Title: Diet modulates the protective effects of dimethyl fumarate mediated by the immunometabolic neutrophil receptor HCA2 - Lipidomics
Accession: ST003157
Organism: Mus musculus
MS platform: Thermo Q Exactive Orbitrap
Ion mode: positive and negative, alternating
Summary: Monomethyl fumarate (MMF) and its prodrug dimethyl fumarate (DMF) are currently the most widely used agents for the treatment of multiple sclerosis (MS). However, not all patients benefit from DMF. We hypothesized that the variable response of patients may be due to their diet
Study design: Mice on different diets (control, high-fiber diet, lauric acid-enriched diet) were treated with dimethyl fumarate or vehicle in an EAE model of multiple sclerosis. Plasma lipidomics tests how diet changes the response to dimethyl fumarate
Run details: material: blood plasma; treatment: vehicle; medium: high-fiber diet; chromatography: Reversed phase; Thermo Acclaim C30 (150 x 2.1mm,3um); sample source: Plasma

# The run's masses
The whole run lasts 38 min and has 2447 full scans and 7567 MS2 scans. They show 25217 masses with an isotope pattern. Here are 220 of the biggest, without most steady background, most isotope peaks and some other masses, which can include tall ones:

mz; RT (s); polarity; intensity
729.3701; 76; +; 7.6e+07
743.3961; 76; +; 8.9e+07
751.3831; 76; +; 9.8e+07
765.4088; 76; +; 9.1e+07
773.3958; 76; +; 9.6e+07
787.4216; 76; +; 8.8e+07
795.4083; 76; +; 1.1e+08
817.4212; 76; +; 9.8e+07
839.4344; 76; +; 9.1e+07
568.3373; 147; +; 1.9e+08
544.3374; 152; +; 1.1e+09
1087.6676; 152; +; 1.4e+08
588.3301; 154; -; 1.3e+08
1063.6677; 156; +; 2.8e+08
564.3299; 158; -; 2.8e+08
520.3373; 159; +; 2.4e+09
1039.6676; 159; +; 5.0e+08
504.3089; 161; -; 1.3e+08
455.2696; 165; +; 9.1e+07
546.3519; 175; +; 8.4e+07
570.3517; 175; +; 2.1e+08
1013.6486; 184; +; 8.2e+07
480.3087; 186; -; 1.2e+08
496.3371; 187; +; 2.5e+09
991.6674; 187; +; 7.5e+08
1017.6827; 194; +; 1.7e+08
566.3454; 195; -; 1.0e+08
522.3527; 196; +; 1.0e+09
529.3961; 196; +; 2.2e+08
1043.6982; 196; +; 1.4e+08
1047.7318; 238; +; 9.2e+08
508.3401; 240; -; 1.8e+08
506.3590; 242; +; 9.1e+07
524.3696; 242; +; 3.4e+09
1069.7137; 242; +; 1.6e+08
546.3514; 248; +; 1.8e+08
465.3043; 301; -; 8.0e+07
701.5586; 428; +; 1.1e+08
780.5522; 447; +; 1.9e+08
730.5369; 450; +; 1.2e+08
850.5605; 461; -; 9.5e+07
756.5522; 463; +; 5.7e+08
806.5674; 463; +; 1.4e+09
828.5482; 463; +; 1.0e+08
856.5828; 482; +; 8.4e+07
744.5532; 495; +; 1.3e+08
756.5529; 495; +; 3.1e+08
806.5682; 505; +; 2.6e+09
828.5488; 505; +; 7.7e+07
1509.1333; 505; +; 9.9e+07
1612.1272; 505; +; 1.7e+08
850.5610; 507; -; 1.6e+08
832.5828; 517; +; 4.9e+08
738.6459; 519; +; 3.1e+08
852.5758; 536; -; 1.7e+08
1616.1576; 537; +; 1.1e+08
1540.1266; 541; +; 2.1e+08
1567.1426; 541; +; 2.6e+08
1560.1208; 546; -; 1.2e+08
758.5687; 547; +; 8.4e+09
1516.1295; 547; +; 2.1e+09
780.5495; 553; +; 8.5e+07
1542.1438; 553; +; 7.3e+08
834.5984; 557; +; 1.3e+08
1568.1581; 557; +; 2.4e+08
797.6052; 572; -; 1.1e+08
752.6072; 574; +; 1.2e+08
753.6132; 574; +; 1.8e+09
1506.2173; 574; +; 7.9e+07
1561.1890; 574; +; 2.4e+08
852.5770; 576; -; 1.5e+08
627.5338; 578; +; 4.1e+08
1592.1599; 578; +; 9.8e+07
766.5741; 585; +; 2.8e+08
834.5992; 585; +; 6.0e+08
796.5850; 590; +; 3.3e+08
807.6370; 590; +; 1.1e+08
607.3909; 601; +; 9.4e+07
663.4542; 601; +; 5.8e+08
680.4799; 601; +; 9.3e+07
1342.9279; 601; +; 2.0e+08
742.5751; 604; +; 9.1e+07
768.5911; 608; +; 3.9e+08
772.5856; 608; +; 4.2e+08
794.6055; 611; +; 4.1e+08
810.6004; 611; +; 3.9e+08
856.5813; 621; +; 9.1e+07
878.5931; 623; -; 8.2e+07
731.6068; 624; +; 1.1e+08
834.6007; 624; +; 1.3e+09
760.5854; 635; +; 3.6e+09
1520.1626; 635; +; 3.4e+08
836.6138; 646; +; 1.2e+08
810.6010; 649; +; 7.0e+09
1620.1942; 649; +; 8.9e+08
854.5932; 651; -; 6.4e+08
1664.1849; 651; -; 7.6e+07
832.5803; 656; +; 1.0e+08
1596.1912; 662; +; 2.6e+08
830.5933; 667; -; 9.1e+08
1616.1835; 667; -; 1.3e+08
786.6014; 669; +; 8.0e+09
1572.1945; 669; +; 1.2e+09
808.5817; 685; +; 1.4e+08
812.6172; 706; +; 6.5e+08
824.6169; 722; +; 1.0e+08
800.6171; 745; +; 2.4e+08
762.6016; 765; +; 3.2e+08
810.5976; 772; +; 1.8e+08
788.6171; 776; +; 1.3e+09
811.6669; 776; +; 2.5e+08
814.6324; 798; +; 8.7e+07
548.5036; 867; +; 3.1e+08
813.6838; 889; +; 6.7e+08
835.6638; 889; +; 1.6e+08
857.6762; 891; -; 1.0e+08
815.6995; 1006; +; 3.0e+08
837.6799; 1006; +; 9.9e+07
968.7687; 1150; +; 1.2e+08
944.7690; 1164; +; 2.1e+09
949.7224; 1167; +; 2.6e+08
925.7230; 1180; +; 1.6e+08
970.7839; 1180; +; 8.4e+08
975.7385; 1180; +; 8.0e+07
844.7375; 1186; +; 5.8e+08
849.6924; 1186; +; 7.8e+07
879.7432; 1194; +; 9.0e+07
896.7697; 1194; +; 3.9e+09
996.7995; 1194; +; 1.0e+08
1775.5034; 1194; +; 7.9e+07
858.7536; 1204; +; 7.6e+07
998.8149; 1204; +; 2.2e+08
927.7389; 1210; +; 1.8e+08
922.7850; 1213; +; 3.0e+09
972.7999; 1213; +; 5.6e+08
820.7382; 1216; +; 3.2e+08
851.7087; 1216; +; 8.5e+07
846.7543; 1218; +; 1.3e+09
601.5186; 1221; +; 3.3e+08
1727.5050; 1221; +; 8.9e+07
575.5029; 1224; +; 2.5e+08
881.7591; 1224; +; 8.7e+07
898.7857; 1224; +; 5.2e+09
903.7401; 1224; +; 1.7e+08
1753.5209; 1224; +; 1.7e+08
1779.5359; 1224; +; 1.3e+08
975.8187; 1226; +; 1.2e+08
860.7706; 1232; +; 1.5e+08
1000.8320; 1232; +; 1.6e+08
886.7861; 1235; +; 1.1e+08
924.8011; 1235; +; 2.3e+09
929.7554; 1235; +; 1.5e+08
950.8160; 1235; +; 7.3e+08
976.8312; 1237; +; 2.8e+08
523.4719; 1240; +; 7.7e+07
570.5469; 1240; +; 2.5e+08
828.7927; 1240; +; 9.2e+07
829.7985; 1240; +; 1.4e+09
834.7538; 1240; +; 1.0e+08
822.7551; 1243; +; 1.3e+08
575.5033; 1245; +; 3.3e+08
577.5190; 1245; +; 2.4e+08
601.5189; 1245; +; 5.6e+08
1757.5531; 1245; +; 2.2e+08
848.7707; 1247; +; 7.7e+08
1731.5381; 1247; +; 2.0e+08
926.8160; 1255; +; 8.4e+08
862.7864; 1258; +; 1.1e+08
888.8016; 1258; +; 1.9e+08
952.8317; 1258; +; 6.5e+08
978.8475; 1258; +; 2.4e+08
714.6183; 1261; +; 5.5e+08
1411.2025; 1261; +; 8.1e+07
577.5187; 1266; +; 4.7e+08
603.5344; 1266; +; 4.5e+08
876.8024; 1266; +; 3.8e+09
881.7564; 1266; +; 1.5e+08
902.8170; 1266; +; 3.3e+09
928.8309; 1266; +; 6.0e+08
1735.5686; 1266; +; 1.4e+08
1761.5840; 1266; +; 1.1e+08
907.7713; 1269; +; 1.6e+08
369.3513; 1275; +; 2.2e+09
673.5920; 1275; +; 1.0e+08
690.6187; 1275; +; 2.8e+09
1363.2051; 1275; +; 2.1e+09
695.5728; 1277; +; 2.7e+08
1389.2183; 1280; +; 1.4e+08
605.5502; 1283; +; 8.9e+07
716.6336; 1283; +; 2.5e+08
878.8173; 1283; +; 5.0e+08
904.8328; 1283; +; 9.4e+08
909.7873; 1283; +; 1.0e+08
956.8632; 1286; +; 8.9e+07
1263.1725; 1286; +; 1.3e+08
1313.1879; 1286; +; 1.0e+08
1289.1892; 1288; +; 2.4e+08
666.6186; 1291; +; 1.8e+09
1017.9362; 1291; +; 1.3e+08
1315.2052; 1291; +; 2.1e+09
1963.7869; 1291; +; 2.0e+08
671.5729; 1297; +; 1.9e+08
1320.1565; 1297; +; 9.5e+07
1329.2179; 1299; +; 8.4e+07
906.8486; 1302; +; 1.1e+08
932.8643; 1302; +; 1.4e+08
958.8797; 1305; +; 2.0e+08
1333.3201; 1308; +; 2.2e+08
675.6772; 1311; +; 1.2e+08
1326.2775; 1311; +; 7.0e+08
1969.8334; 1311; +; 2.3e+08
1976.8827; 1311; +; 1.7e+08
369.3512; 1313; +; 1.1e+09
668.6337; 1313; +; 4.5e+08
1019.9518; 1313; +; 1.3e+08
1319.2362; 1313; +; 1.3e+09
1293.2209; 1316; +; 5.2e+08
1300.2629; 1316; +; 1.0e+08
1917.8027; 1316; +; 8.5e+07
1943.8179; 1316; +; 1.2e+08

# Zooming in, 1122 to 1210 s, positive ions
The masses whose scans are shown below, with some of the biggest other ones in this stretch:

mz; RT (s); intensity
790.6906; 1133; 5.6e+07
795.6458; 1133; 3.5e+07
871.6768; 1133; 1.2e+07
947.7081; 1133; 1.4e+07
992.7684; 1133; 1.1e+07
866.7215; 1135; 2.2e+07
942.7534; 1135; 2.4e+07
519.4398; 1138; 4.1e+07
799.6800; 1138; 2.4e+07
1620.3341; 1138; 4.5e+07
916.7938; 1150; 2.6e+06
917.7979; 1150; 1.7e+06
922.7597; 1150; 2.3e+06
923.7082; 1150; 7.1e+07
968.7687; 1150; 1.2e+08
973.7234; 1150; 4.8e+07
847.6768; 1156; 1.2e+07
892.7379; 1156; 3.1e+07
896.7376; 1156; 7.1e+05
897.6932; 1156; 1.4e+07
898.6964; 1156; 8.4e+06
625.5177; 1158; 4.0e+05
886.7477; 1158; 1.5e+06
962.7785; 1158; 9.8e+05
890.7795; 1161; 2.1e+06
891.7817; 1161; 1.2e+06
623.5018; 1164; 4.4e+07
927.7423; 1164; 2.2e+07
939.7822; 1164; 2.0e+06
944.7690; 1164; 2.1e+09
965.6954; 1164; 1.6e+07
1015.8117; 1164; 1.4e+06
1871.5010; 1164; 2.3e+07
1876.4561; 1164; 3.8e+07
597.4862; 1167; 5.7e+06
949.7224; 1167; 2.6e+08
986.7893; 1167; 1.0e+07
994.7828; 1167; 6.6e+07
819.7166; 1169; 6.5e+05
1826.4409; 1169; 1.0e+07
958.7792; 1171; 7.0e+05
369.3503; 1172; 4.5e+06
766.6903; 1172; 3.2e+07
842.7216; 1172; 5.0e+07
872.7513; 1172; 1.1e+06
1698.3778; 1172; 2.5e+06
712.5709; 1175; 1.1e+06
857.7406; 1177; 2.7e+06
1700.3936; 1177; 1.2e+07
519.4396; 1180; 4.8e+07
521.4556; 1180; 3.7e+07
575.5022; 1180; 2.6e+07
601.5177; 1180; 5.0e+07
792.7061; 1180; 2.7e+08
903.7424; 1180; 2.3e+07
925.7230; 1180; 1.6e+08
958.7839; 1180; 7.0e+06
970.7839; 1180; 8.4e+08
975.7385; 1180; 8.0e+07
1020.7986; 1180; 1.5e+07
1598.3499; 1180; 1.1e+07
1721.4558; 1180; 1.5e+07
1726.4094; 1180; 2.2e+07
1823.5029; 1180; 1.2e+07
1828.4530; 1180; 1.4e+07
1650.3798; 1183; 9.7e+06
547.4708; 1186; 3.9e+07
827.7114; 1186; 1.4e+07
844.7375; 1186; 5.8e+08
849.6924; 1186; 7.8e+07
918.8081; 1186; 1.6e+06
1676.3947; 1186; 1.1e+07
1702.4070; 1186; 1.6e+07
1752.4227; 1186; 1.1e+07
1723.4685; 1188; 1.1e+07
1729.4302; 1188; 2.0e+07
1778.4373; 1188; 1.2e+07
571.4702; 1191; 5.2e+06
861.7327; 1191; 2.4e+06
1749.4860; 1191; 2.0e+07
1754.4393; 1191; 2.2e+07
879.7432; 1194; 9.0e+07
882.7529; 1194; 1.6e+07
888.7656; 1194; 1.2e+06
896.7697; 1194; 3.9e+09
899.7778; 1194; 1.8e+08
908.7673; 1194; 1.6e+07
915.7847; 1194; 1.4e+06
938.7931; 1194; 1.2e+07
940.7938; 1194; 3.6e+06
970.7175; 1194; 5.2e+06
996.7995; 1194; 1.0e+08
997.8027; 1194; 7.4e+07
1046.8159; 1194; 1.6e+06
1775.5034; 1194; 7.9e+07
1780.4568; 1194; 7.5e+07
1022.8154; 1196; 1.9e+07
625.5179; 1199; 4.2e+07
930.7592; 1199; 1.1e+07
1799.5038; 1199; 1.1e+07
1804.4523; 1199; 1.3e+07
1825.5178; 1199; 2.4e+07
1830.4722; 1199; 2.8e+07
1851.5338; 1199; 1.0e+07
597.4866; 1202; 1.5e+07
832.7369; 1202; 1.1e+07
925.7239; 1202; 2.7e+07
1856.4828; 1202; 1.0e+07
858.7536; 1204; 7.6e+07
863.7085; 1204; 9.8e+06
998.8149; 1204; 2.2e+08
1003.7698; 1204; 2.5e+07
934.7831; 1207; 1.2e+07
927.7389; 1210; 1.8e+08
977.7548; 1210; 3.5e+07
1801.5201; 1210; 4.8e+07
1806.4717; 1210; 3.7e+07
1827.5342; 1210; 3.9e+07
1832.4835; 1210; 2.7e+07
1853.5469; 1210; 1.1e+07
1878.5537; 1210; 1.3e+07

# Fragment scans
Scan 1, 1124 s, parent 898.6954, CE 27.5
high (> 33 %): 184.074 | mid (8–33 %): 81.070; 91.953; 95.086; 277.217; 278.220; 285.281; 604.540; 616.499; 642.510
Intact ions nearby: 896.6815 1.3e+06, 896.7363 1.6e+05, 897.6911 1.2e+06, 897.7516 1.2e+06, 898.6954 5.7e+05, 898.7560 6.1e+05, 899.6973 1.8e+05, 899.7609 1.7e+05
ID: Fragments with one fitting formula: 95.086 C7H11+, 81.070 C6H9+. The spectrum may be mixed.

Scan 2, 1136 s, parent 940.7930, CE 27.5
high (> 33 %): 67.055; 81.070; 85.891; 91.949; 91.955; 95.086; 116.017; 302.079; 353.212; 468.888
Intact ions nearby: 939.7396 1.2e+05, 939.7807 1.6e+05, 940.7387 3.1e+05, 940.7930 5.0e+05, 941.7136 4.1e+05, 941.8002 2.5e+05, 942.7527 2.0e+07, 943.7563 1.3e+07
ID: Ion formula probably C59H106NO7+. Estimated probability 0.55.
Ranked candidates for C59H102O7 [M+NH4]+:
CCCCCC=CCC=CCCCCCCCC(=O)OCC(CO)(COC(=O)CCCCCCCC=CCC=CCCCCC)COC(=O)CCCCCCCC=CCC=CCCCCC, p=0.09
CCCCCCCC=CCC=CCCCCCCCCCCCC(=O)OCC1OC(OC2CCC3(C)C(=CCC4C3CCC3(C)C(C(C)CCC(CC)C(C)C)CCC43)C2)C(O)C(O)C1O, p=0.04
CCCCCCCC=CCC=CCCCCCCCCCCCCCC(=O)OCC1OC(OC2CCC3(C)C(=CCC4C3CCC3(C)C(C(C)CCCC(C)C)CCC43)C2)C(O)C(O)C1O, p=0.04
none of these, p=0.83
Annotated peaks:
353.212 = C23H29O3+
302.079 = C16H14O6+•
95.086 = C7H11+
81.070 = C6H9+
67.055 = C5H7+

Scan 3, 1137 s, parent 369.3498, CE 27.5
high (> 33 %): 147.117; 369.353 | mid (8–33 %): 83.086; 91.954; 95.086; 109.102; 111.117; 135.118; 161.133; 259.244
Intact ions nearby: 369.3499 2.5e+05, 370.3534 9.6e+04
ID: Ion formula probably C27H45+. Estimated probability 0.74.
Annotated peaks:
369.353 = C27H45+ precursor
259.244 = C19H31+
161.133 = C12H17+
147.117 = C11H15+
135.118 = C10H15+
111.117 = C8H15+
109.102 = C8H13+
95.086 = C7H11+
83.086 = C6H11+

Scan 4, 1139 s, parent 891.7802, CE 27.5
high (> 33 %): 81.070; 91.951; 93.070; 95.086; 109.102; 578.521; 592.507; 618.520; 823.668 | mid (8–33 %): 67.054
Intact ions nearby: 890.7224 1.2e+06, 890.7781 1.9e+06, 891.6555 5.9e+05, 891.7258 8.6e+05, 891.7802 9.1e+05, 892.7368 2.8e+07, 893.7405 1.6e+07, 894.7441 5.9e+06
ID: Ion formula C55H104NO7+; adduct and structure open. What was isolated is the M+1 isotope of that ion. Estimated probability 0.90. The spectrum may be mixed.

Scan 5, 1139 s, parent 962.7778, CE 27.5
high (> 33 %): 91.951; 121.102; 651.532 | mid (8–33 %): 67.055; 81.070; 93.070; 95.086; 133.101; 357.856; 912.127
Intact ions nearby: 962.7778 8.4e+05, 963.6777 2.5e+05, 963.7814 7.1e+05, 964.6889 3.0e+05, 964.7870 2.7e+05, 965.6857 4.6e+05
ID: Fragments with one fitting formula: 121.102 C9H13+, 95.086 C7H11+, 93.070 C7H9+, 81.070 C6H9+, 67.055 C5H7+.

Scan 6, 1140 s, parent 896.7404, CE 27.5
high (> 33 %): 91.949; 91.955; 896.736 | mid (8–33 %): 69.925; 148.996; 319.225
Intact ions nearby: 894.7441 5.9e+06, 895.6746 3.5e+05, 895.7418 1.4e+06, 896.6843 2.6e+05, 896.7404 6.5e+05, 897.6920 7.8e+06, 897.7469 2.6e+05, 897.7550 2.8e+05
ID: Ion formula probably C55H100NaO7+. What was isolated is the M+1 isotope of that ion.

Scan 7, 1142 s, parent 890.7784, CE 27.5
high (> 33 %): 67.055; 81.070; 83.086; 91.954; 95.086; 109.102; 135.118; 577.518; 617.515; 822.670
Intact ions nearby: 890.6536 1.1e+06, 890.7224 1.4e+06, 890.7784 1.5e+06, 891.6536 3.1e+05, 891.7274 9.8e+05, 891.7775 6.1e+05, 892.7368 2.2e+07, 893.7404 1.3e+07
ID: Ion C55H104NO7+, likely [M+NH4]+ of C55H100O7; structure open. Estimated probability 0.91. Likely class: Glycerolipids. The spectrum may be mixed.
Annotated peaks:
617.515 = C39H69O5+
577.518 = C37H69O4+
135.118 = C10H15+
109.102 = C8H13+
95.086 = C7H11+
83.086 = C6H11+
81.070 = C6H9+
67.055 = C5H7+

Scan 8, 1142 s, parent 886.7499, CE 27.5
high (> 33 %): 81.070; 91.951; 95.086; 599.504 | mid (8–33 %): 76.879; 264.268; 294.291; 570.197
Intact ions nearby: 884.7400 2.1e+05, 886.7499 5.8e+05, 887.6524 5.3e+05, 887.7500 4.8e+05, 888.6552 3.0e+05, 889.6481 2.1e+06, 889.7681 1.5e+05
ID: Ion formula C55H100NO7+; adduct and structure open. A better scan would help confirm this. Estimated probability 0.95.
Annotated peaks:
599.504 = C39H67O4+
264.268 = C18H34N+
95.086 = C7H11+
81.070 = C6H9+

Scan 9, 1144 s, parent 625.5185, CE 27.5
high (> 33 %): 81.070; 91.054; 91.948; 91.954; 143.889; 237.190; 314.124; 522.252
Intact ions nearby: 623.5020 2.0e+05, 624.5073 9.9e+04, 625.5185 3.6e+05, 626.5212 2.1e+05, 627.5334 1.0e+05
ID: Ion formula probably C39H70NaO4+. Another ion of the same compound would help confirm this. Some main peaks are unassigned, so the spectrum may be mixed.

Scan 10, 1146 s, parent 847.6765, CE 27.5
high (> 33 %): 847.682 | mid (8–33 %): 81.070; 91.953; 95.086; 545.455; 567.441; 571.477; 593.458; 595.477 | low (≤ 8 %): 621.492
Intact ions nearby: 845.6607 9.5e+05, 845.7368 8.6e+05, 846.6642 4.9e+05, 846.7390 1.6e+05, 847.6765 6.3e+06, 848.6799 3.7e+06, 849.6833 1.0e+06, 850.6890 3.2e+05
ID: Ion C53H92NaO6+, likely [M+Na]+ of C53H92O6; structure open. Estimated probability 0.90. Likely class: Glycerolipids. A better scan would help confirm this.
Annotated peaks:
847.682 = C53H92NaO6+ precursor
621.492 = C41H65O4+
595.477 = C39H63O4+
571.477 = C37H63O4+
95.086 = C7H11+
81.070 = C6H9+

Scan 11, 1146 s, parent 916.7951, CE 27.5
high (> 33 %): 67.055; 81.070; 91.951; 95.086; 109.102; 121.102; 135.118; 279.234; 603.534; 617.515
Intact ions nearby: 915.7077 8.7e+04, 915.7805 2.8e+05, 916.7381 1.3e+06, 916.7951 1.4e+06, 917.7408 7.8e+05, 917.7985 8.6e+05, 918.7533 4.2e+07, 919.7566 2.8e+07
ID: Ion formula probably C57H106NO7+.
Annotated peaks:
617.515 = C39H69O5+
603.534 = C39H71O4+
279.234 = C18H31O2+
135.118 = C10H15+
121.102 = C9H13+
109.102 = C8H13+
95.086 = C7H11+
81.070 = C6H9+
67.055 = C5H7+

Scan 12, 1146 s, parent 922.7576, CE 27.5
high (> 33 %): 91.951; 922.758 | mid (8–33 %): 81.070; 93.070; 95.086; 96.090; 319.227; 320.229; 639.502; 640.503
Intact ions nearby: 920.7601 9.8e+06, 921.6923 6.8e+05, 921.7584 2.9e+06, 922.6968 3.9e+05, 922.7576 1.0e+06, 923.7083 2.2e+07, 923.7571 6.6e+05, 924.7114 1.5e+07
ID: Ion formula probably C57H102NaO7+. What was isolated is the M+1 isotope of that ion. Estimated probability 0.73.

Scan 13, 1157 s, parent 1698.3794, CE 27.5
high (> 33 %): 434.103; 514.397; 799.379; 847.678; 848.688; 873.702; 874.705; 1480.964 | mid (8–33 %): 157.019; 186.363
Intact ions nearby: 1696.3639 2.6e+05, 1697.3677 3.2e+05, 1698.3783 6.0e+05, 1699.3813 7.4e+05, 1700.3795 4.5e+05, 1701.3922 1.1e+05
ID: Ion formula probably C110H185O12+. Another ion of the same compound would help confirm this. Some main peaks are unassigned, so the spectrum may be mixed.

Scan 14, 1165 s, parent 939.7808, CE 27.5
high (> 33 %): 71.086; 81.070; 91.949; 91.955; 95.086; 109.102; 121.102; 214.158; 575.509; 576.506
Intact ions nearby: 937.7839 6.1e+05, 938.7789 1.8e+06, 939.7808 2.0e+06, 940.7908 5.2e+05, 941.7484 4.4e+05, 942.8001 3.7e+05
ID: Ion formula probably C59H104NO7+. What was isolated is the M+1 isotope of that ion. Estimated probability 0.70.

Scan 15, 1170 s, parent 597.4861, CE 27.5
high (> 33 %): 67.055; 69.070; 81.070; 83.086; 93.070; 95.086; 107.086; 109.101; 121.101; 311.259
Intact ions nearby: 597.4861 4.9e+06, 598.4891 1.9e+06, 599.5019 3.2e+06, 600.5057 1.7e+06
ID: Ion formula probably C39H65O4+.
Annotated peaks:
311.259 = C19H35O3+
121.101 = C9H13+
109.101 = C8H13+
107.086 = C8H11+
95.086 = C7H11+
93.070 = C7H9+
83.086 = C6H11+
81.070 = C6H9+
69.070 = C5H9+
67.055 = C5H7+

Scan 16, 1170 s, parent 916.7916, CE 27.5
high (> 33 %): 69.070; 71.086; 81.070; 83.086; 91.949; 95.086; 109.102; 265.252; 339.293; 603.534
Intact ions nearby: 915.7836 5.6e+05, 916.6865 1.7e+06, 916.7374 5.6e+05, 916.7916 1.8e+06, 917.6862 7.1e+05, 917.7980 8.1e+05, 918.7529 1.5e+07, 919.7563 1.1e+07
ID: Ion formula probably C57H106NO7+. A better scan would help confirm this. Estimated probability 0.79. The spectrum may be mixed.
Annotated peaks:
603.534 = C39H71O4+
339.293 = C24H37N+•
265.252 = C18H33O+
109.102 = C8H13+
95.086 = C7H11+
83.086 = C6H11+
81.070 = C6H9+
71.086 = C5H11+
69.070 = C5H9+

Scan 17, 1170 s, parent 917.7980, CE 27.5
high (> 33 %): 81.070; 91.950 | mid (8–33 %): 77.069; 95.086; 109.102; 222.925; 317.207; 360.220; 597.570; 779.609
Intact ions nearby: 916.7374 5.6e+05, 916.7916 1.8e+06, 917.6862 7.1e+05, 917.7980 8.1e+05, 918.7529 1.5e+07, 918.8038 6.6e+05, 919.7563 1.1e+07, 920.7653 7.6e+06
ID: Ion formula probably C57H106NO7+. What was isolated is the M+1 isotope of that ion.

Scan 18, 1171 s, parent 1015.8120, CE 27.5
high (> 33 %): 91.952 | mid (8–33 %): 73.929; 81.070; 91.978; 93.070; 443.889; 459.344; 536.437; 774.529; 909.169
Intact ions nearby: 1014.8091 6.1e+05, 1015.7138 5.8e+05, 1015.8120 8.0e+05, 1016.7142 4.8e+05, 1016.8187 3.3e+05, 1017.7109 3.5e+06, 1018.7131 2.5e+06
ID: Fragments with one fitting formula: 93.070 C7H9+, 81.070 C6H9+.

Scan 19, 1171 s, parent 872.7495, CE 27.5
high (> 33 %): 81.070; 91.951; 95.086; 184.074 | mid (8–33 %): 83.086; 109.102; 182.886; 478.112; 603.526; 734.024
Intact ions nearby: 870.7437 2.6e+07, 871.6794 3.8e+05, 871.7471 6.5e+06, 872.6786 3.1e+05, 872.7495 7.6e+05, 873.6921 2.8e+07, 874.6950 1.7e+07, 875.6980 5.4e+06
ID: Fragments with one fitting formula: 109.102 C8H13+, 95.086 C7H11+, 83.086 C6H11+, 81.070 C6H9+.

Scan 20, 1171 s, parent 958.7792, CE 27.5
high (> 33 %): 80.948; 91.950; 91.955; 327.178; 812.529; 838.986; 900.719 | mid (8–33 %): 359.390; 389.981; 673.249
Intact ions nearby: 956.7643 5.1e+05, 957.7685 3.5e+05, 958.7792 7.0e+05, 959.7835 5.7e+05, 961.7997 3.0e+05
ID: Ion formula probably C62H104NO6+. A better scan would help confirm this. Some main peaks are unassigned, so the spectrum may be mixed.

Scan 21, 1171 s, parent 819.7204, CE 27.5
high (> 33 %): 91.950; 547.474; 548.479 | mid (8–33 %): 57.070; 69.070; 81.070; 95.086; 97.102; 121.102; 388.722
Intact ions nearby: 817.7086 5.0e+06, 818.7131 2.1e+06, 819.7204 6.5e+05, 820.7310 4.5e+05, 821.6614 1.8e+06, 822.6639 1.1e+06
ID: Fragments with one fitting formula: 121.102 C9H13+, 97.102 C7H13+, 95.086 C7H11+, 81.070 C6H9+, 69.070 C5H9+, 57.070 C4H9+.

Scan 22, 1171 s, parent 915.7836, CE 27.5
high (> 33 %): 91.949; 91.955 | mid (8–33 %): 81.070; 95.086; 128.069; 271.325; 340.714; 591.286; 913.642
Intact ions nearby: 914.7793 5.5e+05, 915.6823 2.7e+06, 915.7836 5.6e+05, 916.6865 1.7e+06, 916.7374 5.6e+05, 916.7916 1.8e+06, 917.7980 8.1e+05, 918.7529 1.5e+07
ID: Fragments with one fitting formula: 95.086 C7H11+, 81.070 C6H9+. The spectrum may be mixed.

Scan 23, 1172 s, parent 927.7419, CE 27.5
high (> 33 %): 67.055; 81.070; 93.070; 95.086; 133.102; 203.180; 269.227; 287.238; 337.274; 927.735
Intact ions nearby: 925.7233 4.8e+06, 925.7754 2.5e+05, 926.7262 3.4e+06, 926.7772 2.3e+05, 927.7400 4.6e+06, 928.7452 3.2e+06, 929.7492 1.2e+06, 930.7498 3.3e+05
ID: Fragments with one fitting formula: 133.102 C10H13+, 95.086 C7H11+, 93.070 C7H9+, 81.070 C6H9+, 67.055 C5H7+.

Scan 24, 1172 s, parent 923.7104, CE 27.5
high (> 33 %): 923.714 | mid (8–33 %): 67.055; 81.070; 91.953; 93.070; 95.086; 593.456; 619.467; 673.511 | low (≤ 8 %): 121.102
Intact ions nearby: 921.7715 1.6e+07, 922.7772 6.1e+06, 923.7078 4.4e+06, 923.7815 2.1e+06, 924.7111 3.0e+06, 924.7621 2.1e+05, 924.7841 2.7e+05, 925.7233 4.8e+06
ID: Ion C59H96NaO6+, likely [M+Na]+ of C59H96O6; structure open. Estimated probability 0.85. Likely class: Glycerolipids. A better scan would help confirm this.
Annotated peaks:
923.714 = C59H96NaO6+ precursor
121.102 = C9H13+
95.086 = C7H11+
93.070 = C7H9+
81.070 = C6H9+
67.055 = C5H7+

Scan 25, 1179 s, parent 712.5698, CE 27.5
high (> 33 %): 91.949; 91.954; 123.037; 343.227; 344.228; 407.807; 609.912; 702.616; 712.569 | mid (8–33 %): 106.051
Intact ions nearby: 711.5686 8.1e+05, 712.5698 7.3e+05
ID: Ion formula probably C47H76NaO3+. What was isolated is the M+1 isotope of that ion.

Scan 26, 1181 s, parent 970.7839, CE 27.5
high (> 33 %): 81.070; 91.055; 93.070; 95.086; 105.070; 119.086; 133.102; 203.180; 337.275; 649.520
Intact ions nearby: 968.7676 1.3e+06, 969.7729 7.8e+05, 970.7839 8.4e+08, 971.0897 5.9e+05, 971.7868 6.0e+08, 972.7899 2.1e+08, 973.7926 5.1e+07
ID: Lipid: TG 60:11 (C63H100O6, [M+NH4]+). Sum composition; the individual chains are not resolved.
Annotated peaks:
649.520 = C43H69O4+
337.275 = C21H37O3+
203.180 = C15H23+
133.102 = C10H13+
119.086 = C9H11+
105.070 = C8H9+
95.086 = C7H11+
93.070 = C7H9+
91.055 = C7H7+
81.070 = C6H9+

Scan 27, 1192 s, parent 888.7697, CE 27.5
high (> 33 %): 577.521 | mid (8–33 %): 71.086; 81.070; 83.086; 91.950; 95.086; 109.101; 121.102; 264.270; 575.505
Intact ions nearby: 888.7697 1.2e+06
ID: Ion formula probably C55H102NO7+.
Annotated peaks:
577.521 = C37H69O4+
575.505 = C37H67O4+
264.270 = C18H34N+
121.102 = C9H13+
109.101 = C8H13+
95.086 = C7H11+
83.086 = C6H11+
81.070 = C6H9+
71.086 = C5H11+

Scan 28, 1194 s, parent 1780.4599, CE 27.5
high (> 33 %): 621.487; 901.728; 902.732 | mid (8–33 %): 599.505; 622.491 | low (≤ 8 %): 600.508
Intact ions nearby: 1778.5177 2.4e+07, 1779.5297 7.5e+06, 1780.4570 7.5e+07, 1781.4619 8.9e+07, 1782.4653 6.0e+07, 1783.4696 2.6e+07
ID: Ion formula C114H196NaO12+; adduct and structure open. Another ion of the same compound would help confirm this. Some main peaks are unassigned, so the spectrum may be mixed.

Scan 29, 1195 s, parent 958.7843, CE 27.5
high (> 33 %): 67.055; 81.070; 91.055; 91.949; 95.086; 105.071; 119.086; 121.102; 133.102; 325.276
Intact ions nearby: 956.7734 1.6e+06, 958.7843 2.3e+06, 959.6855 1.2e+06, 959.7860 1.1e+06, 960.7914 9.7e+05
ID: Ion formula probably C62H104NO6+. Estimated probability 0.77.
Annotated peaks:
325.276 = C20H37O3+
133.102 = C10H13+
121.102 = C9H13+
119.086 = C9H11+
105.071 = C8H9+
95.086 = C7H11+
91.055 = C7H7+
81.070 = C6H9+
67.055 = C5H7+

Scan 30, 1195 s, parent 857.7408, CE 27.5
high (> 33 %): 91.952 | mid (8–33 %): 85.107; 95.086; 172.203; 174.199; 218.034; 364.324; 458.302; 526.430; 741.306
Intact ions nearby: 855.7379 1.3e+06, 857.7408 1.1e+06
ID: Ion formula probably C54H98NO6+. What was isolated is the M+1 isotope of that ion.

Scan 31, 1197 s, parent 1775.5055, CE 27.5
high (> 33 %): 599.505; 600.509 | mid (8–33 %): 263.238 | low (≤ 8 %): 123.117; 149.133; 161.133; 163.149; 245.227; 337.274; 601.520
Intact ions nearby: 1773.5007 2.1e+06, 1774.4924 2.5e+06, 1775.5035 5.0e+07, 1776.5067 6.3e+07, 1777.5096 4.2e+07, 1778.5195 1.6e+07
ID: Ion formula C114H200NO12+; adduct and structure open. Another ion of the same compound would help confirm this. Some main peaks are unassigned, so the spectrum may be mixed.

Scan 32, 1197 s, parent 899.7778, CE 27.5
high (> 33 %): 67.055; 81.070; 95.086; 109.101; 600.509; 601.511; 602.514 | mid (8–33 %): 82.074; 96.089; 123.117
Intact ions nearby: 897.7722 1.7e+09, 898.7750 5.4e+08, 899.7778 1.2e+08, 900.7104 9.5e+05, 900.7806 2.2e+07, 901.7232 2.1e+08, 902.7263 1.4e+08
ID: Ion formula probably C56H103N2O6+. Another ion of the same compound would help confirm this. Estimated probability 0.74.
Annotated peaks:
602.514 = C38H68NO4+
601.511 = C38H67NO4+•
123.117 = C9H15+
109.101 = C8H13+
95.086 = C7H11+
81.070 = C6H9+
67.055 = C5H7+

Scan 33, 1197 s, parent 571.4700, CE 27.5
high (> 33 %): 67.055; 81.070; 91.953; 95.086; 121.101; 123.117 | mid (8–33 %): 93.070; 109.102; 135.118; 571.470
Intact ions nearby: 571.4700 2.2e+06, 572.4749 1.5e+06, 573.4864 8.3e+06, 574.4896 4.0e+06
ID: Ion C37H63O4+, likely [M+H-H2O]+ of C37H64O5; structure open. Estimated probability 0.83.
Annotated peaks:
571.470 = C37H63O4+ precursor
135.118 = C10H15+
123.117 = C9H15+
121.101 = C9H13+
109.102 = C8H13+
95.086 = C7H11+
93.070 = C7H9+
81.070 = C6H9+
67.055 = C5H7+

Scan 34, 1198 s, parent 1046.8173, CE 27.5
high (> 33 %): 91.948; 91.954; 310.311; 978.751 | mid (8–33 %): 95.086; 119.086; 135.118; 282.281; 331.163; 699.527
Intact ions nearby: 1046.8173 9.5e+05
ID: Ion formula probably C67H109NNaO6+. Another ion of the same compound would help confirm this. Estimated probability 0.54.
Annotated peaks:
978.751 = C62H101NNaO6+
310.311 = C20H40NO+
282.281 = C18H36NO+
135.118 = C10H15+
119.086 = C9H11+
95.086 = C7H11+

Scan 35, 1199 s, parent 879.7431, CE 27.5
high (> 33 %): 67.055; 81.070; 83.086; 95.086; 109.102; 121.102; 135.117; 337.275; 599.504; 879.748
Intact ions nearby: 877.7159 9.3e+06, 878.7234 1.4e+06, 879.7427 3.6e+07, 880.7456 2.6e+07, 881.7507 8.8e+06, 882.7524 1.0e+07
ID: Ion formula probably C57H99O6+.
Annotated peaks:
879.748 = C57H99O6+ precursor
599.504 = C39H67O4+
337.275 = C21H37O3+
135.117 = C10H15+
121.102 = C9H13+
109.102 = C8H13+
95.086 = C7H11+
83.086 = C6H11+
81.070 = C6H9+
67.055 = C5H7+

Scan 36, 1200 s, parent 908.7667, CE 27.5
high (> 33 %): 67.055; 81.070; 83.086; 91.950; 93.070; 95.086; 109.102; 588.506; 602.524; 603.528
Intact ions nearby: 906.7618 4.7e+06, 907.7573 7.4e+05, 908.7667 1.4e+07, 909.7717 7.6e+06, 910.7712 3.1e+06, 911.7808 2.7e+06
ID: Ion formula probably C58H102NO6+. Estimated probability 0.74.
Annotated peaks:
603.528 = C38H69NO4+•
109.102 = C8H13+
95.086 = C7H11+
93.070 = C7H9+
83.086 = C6H11+
81.070 = C6H9+
67.055 = C5H7+

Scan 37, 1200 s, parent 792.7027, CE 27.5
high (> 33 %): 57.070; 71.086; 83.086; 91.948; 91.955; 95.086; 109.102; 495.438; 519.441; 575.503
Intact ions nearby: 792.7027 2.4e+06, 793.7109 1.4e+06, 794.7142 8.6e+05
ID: Ion formula probably C49H94NO6+. Estimated probability 0.56.
Annotated peaks:
575.503 = C37H67O4+
519.441 = C33H59O4+
109.102 = C8H13+
95.086 = C7H11+
83.086 = C6H11+
71.086 = C5H11+
57.070 = C4H9+

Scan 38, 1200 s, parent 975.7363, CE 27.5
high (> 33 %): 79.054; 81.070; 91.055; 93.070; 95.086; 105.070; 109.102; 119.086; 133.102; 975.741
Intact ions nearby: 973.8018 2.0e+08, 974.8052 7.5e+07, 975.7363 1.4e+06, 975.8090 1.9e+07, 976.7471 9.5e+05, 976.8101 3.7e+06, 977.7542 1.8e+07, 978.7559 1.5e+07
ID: This mass peaks at the same time as that of scan 26, and the two masses fit one molecule, C63H100O6, as [M+NH4]+ there and [M+Na]+ here. The ion is then C63H100NaO6+.
Annotated peaks:
975.741 = C63H100NaO6+ precursor
133.102 = C10H13+
119.086 = C9H11+
109.102 = C8H13+
105.070 = C8H9+
95.086 = C7H11+
93.070 = C7H9+
91.055 = C7H7+
81.070 = C6H9+
79.054 = C6H7+

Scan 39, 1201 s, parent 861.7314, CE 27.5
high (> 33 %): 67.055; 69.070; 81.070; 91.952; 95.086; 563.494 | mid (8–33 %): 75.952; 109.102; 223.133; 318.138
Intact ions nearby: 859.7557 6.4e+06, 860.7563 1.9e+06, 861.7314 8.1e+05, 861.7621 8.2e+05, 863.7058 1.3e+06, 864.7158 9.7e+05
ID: Ion formula probably C57H97O5+. Another ion of the same compound would help confirm this. Estimated probability 0.64. The spectrum may be mixed.
Annotated peaks:
223.133 = C13H19O3+
109.102 = C8H13+
95.086 = C7H11+
81.070 = C6H9+
69.070 = C5H9+
67.055 = C5H7+

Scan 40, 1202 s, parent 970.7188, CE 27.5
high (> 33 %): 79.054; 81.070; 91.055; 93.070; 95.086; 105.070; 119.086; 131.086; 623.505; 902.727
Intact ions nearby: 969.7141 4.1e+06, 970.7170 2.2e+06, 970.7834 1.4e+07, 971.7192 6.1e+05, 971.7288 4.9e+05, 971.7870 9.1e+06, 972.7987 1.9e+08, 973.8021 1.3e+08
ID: Fragments with one fitting formula: 131.086 C10H11+, 119.086 C9H11+, 105.070 C8H9+, 95.086 C7H11+, 93.070 C7H9+, 91.055 C7H7+, 81.070 C6H9+, 79.054 C6H7+. Often a marker: 91.055 (benzyl or tropylium); isomers are possible. The spectrum may be mixed.

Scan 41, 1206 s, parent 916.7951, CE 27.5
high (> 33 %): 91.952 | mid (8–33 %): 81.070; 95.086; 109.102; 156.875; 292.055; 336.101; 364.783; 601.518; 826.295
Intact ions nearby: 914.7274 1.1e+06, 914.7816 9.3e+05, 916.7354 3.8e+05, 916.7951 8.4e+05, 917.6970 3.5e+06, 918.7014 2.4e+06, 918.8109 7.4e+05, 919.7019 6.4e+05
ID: Ion formula probably C57H106NO7+. The call may need more than this one scan. Some main peaks are unassigned, so the spectrum may be mixed.

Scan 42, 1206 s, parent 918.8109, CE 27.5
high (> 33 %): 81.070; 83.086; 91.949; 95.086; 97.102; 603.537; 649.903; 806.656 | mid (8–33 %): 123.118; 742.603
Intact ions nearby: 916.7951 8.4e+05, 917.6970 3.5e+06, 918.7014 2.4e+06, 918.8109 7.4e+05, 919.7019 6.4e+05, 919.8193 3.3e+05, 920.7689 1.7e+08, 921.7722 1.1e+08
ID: Ion formula probably C57H108NO7+. A better scan would help confirm this. Some main peaks are unassigned, so the spectrum may be mixed. The spectrum may be mixed.

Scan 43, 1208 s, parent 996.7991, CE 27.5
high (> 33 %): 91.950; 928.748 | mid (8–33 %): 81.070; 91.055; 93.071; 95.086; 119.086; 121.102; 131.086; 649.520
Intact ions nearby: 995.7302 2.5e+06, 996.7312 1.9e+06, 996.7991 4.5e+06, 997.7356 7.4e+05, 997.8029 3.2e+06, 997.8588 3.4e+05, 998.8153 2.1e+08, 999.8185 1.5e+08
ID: Ion formula probably C65H106NO6+. Estimated probability 0.88.
Annotated peaks:
928.748 = C60H98NO6+
649.520 = C43H69O4+
131.086 = C10H11+
121.102 = C9H13+
119.086 = C9H11+
95.086 = C7H11+
93.071 = C7H9+
91.055 = C7H7+
81.070 = C6H9+

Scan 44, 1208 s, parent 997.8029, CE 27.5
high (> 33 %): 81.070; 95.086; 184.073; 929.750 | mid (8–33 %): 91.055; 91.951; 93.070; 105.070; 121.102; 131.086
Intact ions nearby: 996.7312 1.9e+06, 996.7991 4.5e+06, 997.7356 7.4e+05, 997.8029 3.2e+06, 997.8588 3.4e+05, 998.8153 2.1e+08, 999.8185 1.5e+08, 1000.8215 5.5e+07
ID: Fragments with one fitting formula: 131.086 C10H11+, 121.102 C9H13+, 105.070 C8H9+, 95.086 C7H11+, 93.070 C7H9+, 91.055 C7H7+, 81.070 C6H9+. Often a marker: 91.055 (benzyl or tropylium); isomers are possible.

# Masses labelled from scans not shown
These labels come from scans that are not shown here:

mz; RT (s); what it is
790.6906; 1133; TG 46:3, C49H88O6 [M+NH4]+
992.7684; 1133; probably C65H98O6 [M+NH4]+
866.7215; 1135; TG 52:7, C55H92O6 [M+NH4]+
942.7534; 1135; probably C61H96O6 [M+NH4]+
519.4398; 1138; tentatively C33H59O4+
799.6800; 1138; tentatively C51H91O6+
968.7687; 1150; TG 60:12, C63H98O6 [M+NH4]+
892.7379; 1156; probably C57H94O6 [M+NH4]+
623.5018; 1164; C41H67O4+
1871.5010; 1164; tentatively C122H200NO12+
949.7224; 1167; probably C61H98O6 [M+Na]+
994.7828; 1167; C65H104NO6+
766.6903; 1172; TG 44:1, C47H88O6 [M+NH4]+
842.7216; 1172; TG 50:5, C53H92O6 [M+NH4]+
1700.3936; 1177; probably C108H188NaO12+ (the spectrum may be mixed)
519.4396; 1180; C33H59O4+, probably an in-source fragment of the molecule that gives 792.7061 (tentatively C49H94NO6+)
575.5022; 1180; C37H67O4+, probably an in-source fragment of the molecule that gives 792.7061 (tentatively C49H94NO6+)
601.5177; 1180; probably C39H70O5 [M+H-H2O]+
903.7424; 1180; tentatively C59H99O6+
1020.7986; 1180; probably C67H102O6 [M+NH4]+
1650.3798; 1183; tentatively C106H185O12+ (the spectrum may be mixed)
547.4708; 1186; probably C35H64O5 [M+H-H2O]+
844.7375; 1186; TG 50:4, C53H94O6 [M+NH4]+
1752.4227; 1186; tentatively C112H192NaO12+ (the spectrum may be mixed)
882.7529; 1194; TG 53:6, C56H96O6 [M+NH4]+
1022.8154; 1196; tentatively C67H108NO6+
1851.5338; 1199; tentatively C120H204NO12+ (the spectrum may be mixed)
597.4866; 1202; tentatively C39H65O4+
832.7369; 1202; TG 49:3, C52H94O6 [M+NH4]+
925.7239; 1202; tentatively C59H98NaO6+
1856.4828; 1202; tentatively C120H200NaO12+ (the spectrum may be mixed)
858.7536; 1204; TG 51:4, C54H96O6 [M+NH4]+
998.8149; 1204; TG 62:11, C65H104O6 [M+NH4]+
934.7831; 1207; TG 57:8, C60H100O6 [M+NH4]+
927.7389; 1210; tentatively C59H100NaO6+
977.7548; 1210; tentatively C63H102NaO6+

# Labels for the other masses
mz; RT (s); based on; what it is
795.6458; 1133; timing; probably [M+Na]+ of the molecule that gives 790.6906 (TG 46:3)
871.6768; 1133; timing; probably [M+Na]+ of the molecule that gives 866.7215 (TG 52:7)
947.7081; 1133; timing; probably [M+Na]+ of the molecule that gives 942.7534 (C61H96O6)
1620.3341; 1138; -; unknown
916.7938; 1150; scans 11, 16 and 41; tentatively C57H106NO7+
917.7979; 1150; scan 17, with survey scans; probably an isotope peak of 916.7938
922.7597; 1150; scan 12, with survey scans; probably an isotope peak of 918.7536
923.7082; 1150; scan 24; probably C59H96O6 [M+Na]+
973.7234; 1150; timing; probably [M+Na]+ of the molecule that gives 968.7687 (TG 60:12)
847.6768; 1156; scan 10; probably C53H92O6 [M+Na]+
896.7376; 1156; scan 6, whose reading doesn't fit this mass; unknown
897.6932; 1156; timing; probably [M+Na]+ of the molecule that gives 892.7379 (C57H94O6)
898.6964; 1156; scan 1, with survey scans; probably an isotope peak of 897.6932
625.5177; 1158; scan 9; tentatively C39H70NaO4+ (the spectrum may be mixed)
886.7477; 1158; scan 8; probably C55H100NO7+
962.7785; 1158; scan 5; unknown
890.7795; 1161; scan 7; probably C55H100O7 [M+NH4]+ (the spectrum may be mixed)
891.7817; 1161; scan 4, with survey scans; probably an isotope peak of 890.7795
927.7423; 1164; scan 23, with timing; probably [M+H]+ of the molecule that gives 949.7224 (C61H98O6)
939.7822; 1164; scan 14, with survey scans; probably an isotope peak of 938.7797
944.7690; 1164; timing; probably [M+NH4]+ of the molecule that gives 949.7224 (C61H98O6)
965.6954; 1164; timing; probably [M+K]+ of the molecule that gives 949.7224 (C61H98O6)
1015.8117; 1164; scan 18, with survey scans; probably an isotope peak of 1014.8065
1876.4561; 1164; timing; probably [2M+Na]+ of the molecule that gives 949.7224 (C61H98O6)
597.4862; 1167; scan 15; tentatively C39H65O4+
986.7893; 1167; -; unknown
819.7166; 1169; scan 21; unknown
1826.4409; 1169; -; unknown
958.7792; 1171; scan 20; tentatively C62H104NO6+ (the spectrum may be mixed)
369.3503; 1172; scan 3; tentatively C27H45+
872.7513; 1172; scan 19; unknown
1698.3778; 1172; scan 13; tentatively C110H185O12+ (the spectrum may be mixed)
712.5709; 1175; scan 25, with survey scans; probably an isotope peak of 711.5668
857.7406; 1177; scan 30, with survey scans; probably an isotope peak of 856.7378
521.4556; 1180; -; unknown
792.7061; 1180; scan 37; tentatively C49H94NO6+
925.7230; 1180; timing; probably [M+Na]+ of the molecule that gives 903.7424 (tentatively C59H98O6)
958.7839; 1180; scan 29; tentatively C62H104NO6+
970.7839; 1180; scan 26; TG 60:11, C63H100O6 [M+NH4]+
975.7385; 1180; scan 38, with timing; probably [M+Na]+ of the molecule that gives 970.7839 (TG 60:11)
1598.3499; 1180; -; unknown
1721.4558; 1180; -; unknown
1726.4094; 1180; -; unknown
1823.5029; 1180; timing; probably [2M+NH4]+ of the molecule that gives 903.7424 (tentatively C59H98O6)
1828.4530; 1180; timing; probably [2M+Na]+ of the molecule that gives 903.7424 (tentatively C59H98O6)
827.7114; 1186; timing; probably [M+H]+ of the molecule that gives 844.7375 (TG 50:4)
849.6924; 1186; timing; probably [M+Na]+ of the molecule that gives 844.7375 (TG 50:4)
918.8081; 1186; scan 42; tentatively C57H108NO7+ (the spectrum may be mixed)
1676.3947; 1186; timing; probably [2M+Na]+ of the molecule that gives 844.7375 (TG 50:4)
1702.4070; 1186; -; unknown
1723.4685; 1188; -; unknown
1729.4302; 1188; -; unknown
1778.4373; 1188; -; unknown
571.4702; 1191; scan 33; probably C37H64O5 [M+H-H2O]+
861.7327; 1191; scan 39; tentatively C57H97O5+ (the spectrum may be mixed)
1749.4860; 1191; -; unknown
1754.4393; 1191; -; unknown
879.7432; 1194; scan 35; tentatively C57H99O6+, which with 896.7697 and 1780.4568 fits [M+H]+ of C57H98O6
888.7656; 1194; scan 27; tentatively C55H102NO7+
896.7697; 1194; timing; probably [M+NH4]+ of the molecule that gives 879.7432 (tentatively C57H98O6)
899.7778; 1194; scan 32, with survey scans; probably an isotope peak of 896.7697, and not the ion that its scan alone suggests
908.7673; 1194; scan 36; tentatively C58H102NO6+, which with 1804.4523 and 1799.5038 fits [M+NH4]+ of C58H98O6
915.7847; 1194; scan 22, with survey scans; probably an isotope peak of 914.7760
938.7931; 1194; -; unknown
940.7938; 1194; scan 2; tentatively C59H106NO7+
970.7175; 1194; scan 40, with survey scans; probably an isotope peak of 969.7136
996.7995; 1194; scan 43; tentatively C65H106NO6+
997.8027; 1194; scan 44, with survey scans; probably an isotope peak of 996.7995
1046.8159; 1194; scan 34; tentatively C67H109NNaO6+
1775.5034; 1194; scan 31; probably C114H200NO12+ (the spectrum may be mixed)
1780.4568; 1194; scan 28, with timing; probably [2M+Na]+ of the molecule that gives 879.7432 (tentatively C57H98O6)
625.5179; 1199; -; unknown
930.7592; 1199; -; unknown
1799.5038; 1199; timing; probably [2M+NH4]+ of the molecule that gives 908.7673 (tentatively C58H98O6)
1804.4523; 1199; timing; probably [2M+Na]+ of the molecule that gives 908.7673 (tentatively C58H98O6)
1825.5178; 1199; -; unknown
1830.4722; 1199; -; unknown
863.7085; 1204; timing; probably [M+Na]+ of the molecule that gives 858.7536 (TG 51:4)
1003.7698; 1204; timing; probably [M+Na]+ of the molecule that gives 998.8149 (TG 62:11)
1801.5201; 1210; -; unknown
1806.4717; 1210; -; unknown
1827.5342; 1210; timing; probably [2M+NH4]+ of the molecule that gives 927.7389 (tentatively C59H100O6)
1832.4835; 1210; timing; probably [2M+Na]+ of the molecule that gives 927.7389 (tentatively C59H100O6)
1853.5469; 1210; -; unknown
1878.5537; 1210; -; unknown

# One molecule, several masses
- At 1133 s, 2 masses probably come from one molecule, TG 46:3 (C49H88O6): 790.6906 [M+NH4]+ and 795.6458 [M+Na]+.
- At 1135 s, 2 masses probably come from one molecule, TG 52:7 (C55H92O6): 866.7215 [M+NH4]+ and 871.6768 [M+Na]+.
- At 1135 s, 2 masses probably come from one molecule, C61H96O6: 942.7534 [M+NH4]+ and 947.7081 [M+Na]+.
- At 1150 s, 2 masses probably come from one molecule, TG 60:12 (C63H98O6): 968.7687 [M+NH4]+ and 973.7234 [M+Na]+.
- At 1156 s, 2 masses probably come from one molecule, C57H94O6: 892.7379 [M+NH4]+ and 897.6932 [M+Na]+.
- At 1167 s, 5 masses probably come from one molecule, C61H98O6: 949.7224 [M+Na]+, 927.7423 [M+H]+, 944.7690 [M+NH4]+, 965.6954 [M+K]+ and 1876.4561 [2M+Na]+.
- At 1180 s, 2 masses probably come from one molecule, TG 60:11 (C63H100O6): 970.7839 [M+NH4]+ and 975.7385 [M+Na]+.
- At 1180 s, 4 masses probably come from one molecule, C59H98O6: 903.7424 [M+H]+, 925.7230 [M+Na]+, 1828.4530 [2M+Na]+ and 1823.5029 [2M+NH4]+.
- At 1186 s, 4 masses probably come from one molecule, TG 50:4 (C53H94O6): 844.7375 [M+NH4]+, 827.7114 [M+H]+, 849.6924 [M+Na]+ and 1676.3947 [2M+Na]+.
- At 1194 s, 3 masses probably come from one molecule, C57H98O6: 879.7432 [M+H]+, 896.7697 [M+NH4]+ and 1780.4568 [2M+Na]+.
- At 1194 s, 3 masses probably come from one molecule, C58H98O6: 908.7673 [M+NH4]+, 1804.4523 [2M+Na]+ and 1799.5038 [2M+NH4]+.
- At 1204 s, 2 masses probably come from one molecule, TG 62:11 (C65H104O6): 998.8149 [M+NH4]+ and 1003.7698 [M+Na]+.
- At 1204 s, 2 masses probably come from one molecule, TG 51:4 (C54H96O6): 858.7536 [M+NH4]+ and 863.7085 [M+Na]+.
- At 1210 s, 3 masses probably come from one molecule, C59H100O6: 927.7389 [M+Na]+, 1832.4835 [2M+Na]+ and 1827.5342 [2M+NH4]+.